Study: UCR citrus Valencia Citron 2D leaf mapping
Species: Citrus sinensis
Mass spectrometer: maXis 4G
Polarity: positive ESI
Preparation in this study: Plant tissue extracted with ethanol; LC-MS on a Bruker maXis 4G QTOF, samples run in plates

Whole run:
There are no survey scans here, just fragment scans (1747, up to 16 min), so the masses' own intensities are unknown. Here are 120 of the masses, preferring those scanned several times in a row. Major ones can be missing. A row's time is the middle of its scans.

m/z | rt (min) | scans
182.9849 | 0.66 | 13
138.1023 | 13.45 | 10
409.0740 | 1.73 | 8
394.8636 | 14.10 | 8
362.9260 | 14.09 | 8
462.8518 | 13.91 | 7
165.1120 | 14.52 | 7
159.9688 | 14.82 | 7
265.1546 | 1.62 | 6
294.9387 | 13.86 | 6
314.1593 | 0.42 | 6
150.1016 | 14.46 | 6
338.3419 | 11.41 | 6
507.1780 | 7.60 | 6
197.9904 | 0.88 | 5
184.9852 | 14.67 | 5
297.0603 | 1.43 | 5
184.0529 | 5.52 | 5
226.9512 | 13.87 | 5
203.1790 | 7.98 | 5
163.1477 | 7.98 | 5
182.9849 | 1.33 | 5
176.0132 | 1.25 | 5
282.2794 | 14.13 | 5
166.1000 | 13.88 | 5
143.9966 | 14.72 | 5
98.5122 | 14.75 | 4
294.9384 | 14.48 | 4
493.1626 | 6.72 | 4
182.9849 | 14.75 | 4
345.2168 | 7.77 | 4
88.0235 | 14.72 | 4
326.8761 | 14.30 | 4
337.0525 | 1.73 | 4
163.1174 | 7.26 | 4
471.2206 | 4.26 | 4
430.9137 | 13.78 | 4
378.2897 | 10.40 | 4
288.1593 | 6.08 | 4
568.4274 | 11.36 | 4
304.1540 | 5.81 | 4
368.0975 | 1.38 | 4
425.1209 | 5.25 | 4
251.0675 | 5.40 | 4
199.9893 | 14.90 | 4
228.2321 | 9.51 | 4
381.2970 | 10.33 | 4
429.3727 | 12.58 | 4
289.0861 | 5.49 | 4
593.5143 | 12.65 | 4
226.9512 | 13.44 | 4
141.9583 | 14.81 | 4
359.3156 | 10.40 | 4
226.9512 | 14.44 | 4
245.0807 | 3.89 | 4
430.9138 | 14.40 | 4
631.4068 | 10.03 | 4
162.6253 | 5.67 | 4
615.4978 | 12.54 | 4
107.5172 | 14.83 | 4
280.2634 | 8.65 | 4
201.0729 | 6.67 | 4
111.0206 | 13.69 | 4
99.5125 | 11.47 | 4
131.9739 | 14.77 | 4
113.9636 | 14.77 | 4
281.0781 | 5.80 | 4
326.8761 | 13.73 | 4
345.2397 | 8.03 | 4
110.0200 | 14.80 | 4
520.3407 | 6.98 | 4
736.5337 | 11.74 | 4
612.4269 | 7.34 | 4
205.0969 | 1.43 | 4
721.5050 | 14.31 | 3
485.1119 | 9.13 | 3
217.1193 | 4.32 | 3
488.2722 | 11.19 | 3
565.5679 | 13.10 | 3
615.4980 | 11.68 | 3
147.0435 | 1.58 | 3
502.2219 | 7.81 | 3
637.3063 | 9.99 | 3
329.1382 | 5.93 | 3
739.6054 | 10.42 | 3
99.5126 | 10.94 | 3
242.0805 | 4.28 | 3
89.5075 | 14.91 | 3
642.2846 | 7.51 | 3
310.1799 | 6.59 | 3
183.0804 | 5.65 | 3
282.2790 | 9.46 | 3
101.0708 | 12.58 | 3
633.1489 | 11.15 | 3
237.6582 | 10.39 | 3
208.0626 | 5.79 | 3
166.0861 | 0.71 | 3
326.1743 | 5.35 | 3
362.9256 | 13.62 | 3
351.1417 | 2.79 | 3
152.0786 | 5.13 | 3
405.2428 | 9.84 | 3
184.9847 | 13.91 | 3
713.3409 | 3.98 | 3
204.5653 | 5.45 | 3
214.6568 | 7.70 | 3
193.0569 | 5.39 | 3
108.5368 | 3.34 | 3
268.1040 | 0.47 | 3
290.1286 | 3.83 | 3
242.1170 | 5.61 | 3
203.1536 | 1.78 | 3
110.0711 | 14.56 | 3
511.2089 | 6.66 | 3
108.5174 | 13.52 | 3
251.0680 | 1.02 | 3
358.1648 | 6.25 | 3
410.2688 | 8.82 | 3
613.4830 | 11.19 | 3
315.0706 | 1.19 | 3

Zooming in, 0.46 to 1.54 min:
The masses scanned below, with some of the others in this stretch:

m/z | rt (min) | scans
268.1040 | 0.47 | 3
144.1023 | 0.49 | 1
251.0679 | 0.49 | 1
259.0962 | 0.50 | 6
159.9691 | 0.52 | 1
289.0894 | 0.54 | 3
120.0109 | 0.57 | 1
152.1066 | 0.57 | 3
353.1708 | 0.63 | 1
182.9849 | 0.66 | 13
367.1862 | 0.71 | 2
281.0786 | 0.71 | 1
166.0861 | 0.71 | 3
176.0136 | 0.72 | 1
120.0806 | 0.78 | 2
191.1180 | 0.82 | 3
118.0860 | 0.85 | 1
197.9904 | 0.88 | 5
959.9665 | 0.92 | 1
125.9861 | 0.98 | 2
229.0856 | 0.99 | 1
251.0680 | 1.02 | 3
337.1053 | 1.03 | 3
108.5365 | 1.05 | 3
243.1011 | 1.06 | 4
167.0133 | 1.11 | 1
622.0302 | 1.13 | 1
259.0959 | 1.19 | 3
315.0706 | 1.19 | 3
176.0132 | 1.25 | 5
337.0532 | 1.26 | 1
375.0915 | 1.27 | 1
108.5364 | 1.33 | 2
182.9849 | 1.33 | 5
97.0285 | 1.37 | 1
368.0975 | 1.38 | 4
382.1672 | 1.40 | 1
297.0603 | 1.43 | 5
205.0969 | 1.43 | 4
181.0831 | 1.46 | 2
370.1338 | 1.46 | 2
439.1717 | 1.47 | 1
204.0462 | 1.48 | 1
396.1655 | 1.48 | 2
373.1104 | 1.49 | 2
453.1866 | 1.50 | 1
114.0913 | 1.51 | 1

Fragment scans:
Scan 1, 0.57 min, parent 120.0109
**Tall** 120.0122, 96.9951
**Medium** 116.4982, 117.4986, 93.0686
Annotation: Tentative composition C3H6NO2S+. A better scan would help confirm this.

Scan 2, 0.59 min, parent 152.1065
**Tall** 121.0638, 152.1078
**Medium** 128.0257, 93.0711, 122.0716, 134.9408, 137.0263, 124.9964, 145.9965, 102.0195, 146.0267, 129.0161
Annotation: Ion formula C9H14NO+; adduct and structure open. A better scan would help confirm this. Estimated probability 0.98.
Peaks: 93.0711 = C7H9+ (C2H5NO lost); 121.0638 = C8H9O+ (CH5N lost); 152.1078 = C9H14NO+ precursor

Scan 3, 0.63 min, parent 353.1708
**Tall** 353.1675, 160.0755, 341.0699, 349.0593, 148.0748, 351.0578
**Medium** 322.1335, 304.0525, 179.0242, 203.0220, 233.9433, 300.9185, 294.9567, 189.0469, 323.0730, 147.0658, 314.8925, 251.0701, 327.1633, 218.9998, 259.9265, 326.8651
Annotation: Ion formula C17H25N2O6+; adduct and structure open. A better scan would help confirm this. Some main peaks are unassigned, so the spectrum may be mixed.

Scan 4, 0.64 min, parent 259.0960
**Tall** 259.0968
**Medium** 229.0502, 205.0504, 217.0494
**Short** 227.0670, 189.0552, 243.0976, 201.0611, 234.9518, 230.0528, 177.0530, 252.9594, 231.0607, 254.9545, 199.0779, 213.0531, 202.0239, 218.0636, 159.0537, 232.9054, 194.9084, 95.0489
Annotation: C15H15O4+; most likely C15H14O4 as [M+H]+. No structure assigned. Estimated probability 0.81.
Peaks: 95.0489 = C6H7O+; 177.0530 = C10H9O3+ (C5H6O lost); 189.0552 = C11H9O3+ (C4H6O lost); 205.0504 = C11H9O4+ (C4H6 lost); 213.0531 = C13H9O3+ (C2H6O lost); 217.0494 = C12H9O4+ (C3H6 lost); 229.0502 = C13H9O4+ (C2H6 lost); 259.0968 = C15H15O4+ precursor
Chance of each structure for C15H14O4 [M+H]+: Ptaeroxylin, CC1=CCc2c(cc3oc(C)cc(=O)c3c2O)OC1, p=0.14; none of these, p=0.86

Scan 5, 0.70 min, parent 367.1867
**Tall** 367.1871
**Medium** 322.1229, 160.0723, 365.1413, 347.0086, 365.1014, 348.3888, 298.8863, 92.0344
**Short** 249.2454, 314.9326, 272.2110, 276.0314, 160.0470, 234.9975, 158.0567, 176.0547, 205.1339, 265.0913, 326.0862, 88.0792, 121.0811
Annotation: Ion formula C18H27N2O6+; adduct and structure open. A better scan would help confirm this.

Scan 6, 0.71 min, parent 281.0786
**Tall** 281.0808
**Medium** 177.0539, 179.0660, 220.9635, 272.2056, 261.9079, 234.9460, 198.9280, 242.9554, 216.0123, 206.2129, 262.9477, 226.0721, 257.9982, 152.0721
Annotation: Tentative composition C15H14NaO4+. Another ion of the same compound would help confirm this.

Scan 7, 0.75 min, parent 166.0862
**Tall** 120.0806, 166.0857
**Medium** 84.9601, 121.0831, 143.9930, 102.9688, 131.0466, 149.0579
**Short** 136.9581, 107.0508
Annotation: [M+H]+ of C9H11NO2, probably Phenylalanine, NC(Cc1ccccc1)C(=O)O. A better scan would help confirm this. Estimated probability 0.84.
Peaks: 120.0806 = C8H10N+ phenylalanine immonium; 166.0857 = C9H12NO2+ precursor
Chance of each structure for C9H11NO2 [M+H]+: Phenylalanine, NC(Cc1ccccc1)C(=O)O, p=0.84; none of these, p=0.16

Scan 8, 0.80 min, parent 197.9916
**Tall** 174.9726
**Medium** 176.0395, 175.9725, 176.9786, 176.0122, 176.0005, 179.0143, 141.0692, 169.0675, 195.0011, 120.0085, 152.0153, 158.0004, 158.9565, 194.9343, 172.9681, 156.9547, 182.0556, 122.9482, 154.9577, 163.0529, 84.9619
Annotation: Reads as inorganic or metal-containing ion. A better scan would help confirm this. Estimated probability 0.76.

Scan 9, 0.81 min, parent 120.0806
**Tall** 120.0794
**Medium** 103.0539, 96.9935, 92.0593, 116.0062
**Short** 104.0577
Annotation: Ion formula C8H10N+; adduct and structure open.

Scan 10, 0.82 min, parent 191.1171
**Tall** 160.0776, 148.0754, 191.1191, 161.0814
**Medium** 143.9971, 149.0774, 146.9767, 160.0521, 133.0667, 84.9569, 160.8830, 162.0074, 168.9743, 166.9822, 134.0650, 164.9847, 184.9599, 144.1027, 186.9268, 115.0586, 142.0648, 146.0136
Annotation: C11H15N2O+; most likely C11H14N2O as [M+H]+. No structure assigned. Some main peaks are unassigned, so the spectrum may be mixed.

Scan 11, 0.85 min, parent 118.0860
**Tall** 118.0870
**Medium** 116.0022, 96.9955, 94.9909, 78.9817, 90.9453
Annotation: Tentative composition C5H12NO2+.

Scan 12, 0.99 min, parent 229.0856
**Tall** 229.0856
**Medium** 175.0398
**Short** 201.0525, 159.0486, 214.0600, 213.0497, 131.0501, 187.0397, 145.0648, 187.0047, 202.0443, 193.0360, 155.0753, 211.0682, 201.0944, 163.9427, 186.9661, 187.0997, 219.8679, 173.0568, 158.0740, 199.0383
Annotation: Ion formula C14H13O3+; adduct and structure open.

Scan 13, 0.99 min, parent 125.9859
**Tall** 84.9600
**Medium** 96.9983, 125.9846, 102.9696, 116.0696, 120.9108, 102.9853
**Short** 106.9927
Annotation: Probably not a sample metabolite as such: calcium adduct ion, CaC3H4NO2+. A better scan would help confirm this. Estimated probability 0.88.

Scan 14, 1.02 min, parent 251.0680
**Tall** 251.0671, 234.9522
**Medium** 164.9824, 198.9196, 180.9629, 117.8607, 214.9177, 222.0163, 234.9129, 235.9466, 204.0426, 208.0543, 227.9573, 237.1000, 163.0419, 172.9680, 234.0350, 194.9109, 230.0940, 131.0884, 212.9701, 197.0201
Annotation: Ion formula C14H12NaO3+; adduct and structure open. Another ion of the same compound would help confirm this. Some main peaks are unassigned, so the spectrum may be mixed.

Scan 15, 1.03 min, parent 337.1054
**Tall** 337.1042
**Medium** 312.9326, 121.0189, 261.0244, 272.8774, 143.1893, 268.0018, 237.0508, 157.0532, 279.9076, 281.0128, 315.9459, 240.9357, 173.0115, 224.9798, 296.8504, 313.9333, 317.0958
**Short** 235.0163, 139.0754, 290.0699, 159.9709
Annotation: Tentative composition C18H18NaO5+. Another ion of the same compound would help confirm this.

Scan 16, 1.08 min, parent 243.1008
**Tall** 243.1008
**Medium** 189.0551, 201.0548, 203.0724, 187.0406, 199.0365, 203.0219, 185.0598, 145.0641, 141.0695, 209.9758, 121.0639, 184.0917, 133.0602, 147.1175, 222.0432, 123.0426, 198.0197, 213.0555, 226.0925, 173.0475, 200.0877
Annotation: Tentative composition C15H15O3+.

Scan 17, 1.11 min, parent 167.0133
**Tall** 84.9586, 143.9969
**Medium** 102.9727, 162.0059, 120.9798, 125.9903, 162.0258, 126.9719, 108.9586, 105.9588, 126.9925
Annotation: Reads as inorganic or metal-containing ion. Estimated probability 0.80.

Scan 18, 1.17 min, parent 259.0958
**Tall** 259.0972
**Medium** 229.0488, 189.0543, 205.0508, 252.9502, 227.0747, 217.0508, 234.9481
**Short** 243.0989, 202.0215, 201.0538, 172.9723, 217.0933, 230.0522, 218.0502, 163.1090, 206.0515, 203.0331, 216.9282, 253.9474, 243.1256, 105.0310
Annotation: C15H15O4+; most likely C15H14O4 as [M+H]+. No structure assigned.

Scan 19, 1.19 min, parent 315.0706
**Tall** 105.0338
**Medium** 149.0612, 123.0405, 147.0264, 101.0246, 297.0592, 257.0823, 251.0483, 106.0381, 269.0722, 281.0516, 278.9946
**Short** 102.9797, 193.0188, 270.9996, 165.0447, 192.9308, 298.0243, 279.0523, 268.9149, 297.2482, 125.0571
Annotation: Tentative composition C13H15O9+. Another ion of the same compound would help confirm this. Estimated probability 0.88.
Peaks: 101.0246 = C4H5O3+; 105.0338 = C7H5O+; 297.0592 = C13H13O8+ (H2O lost)

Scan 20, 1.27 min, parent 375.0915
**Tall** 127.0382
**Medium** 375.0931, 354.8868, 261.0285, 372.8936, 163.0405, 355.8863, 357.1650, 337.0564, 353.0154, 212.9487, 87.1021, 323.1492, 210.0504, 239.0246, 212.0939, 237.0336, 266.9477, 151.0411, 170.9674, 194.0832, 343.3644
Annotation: Tentative composition C15H19O11+. A better scan would help confirm this.

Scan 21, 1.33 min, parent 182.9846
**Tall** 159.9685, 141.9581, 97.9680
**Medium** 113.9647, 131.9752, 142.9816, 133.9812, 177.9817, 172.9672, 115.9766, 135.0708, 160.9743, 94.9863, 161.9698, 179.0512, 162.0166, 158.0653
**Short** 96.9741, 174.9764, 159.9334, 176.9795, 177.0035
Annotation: Reads as inorganic or metal-containing ion. Estimated probability 0.80.

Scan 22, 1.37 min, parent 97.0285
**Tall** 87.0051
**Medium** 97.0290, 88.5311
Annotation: Tentative composition C5H5O2+. May be an in-source fragment. Some main peaks are unassigned, so the spectrum may be mixed.

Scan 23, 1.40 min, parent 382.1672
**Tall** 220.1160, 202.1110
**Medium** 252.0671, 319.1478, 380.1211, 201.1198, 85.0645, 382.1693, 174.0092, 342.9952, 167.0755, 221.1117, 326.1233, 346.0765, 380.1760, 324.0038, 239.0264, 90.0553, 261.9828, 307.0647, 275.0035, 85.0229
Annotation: Ion formula C15H28NO10+; adduct and structure open. A better scan would help confirm this.

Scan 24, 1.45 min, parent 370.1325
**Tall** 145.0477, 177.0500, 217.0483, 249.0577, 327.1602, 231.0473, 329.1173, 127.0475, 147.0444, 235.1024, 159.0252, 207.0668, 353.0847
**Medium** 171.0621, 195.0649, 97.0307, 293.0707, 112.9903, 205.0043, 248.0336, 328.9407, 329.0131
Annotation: Ion formula C13H24NO11+; adduct and structure open. A better scan would help confirm this. Some main peaks are unassigned, so the spectrum may be mixed.

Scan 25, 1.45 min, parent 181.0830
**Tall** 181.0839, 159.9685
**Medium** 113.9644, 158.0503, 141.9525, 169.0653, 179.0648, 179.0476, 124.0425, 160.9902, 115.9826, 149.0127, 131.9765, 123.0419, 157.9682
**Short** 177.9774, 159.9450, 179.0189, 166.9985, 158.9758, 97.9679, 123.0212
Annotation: Reads as inorganic or metal-containing ion. A better scan would help confirm this. Estimated probability 0.77.

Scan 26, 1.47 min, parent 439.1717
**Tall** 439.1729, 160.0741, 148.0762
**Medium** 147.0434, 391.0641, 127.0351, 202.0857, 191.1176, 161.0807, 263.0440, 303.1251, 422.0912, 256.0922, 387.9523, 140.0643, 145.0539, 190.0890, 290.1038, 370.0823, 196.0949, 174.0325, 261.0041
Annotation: C20H27N2O9+; most likely C20H26N2O9 as [M+H]+. No structure assigned. A better scan would help confirm this. Estimated probability 0.89.
Peaks: 147.0434 = C9H7O2+; 148.0762 = C9H10NO+; 160.0741 = C10H10NO+; 161.0807 = C7H13O4+; 191.1176 = C11H15N2O+; 196.0949 = C10H14NO3+; 202.0857 = C12H12NO2+; 290.1038 = C15H16NO5+; 303.1251 = C17H19O5+; 439.1729 = C20H27N2O9+ precursor
Chance of each structure for C20H26N2O9 [M+H]+: CNCCc1c[nH]c2ccc(OC3OC(COC(=O)CC(=O)O)C(O)C(O)C3O)cc12 (in silico), p=0.14; none of these, p=0.86

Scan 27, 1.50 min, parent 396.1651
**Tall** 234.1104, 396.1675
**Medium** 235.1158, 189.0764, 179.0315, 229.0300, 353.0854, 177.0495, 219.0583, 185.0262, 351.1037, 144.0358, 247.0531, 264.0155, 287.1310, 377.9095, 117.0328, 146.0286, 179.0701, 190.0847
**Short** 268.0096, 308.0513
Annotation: C19H26NO8+; most likely C19H25NO8 as [M+H]+. No structure assigned. A better scan would help confirm this. Estimated probability 0.84.
Peaks: 117.0328 = C8H5O+; 179.0701 = C10H11O3+; 189.0764 = C8H13O5+; 190.0847 = C11H12NO2+; 234.1104 = C13H16NO3+; 268.0096 = C10H6NO8+; 396.1675 = C19H26NO8+ precursor
Chance of each structure for C19H25NO8 [M+H]+: CC(O)Cc1cc(=O)c2cc(OC3OC(CO)C(O)C(O)C3O)ccc2n1C (in silico), p=0.10; none of these, p=0.90

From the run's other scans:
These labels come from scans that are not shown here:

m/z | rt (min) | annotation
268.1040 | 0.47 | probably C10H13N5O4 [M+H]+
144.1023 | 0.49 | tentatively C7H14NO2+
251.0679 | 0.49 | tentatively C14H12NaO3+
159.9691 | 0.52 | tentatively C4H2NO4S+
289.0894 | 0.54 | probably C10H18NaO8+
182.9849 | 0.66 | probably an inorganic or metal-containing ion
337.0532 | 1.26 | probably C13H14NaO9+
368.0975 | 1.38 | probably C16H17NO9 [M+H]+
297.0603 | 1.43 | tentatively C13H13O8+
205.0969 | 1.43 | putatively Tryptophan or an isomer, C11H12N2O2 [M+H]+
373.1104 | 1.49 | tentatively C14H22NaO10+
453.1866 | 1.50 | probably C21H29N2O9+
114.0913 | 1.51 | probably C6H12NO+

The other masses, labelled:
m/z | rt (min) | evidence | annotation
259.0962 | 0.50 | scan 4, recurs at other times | probably C15H14O4 [M+H]+ (perhaps background, or a peak's tail)
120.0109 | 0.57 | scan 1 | tentatively C3H6NO2S+
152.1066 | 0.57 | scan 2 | probably C9H14NO+
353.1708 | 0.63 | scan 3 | probably C17H25N2O6+ (the spectrum may be mixed)
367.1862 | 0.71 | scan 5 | probably C18H27N2O6+
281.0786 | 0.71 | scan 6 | tentatively C15H14NaO4+
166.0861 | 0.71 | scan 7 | likely Phenylalanine, C9H11NO2 [M+H]+
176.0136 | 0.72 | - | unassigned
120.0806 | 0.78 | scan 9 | probably C8H10N+
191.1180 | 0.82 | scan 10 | probably C11H14N2O [M+H]+ (the spectrum may be mixed)
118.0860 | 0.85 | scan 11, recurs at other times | tentatively C5H12NO2+ (perhaps background, or a peak's tail)
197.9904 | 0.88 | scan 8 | probably an inorganic or metal-containing ion
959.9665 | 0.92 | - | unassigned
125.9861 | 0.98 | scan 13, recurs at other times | probably a calcium adduct ion (perhaps background, or a peak's tail)
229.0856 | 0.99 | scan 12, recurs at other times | probably C14H13O3+ (perhaps background, or a peak's tail)
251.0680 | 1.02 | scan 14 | probably C14H12NaO3+ (the spectrum may be mixed)
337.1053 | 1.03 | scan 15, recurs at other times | tentatively C18H18NaO5+ (perhaps background, or a peak's tail)
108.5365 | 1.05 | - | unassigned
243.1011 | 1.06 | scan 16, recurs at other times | tentatively C15H15O3+ (perhaps background, or a peak's tail)
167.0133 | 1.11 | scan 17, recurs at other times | probably an inorganic or metal-containing ion (perhaps background, or a peak's tail)
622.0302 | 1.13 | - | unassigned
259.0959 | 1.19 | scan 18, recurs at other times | probably C15H14O4 [M+H]+ (perhaps background, or a peak's tail)
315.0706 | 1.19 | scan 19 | tentatively C13H15O9+
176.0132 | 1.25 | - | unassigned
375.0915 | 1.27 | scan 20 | tentatively C15H19O11+
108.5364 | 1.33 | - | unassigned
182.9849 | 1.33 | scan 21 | probably an inorganic or metal-containing ion
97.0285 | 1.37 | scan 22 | tentatively C5H5O2+ (the spectrum may be mixed)
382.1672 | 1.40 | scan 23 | probably C15H28NO10+
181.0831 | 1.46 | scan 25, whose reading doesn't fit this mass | unassigned
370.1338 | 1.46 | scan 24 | probably C13H24NO11+ (the spectrum may be mixed)
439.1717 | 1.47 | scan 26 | probably C20H26N2O9 [M+H]+
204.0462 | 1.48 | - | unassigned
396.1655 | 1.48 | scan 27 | probably C19H25NO8 [M+H]+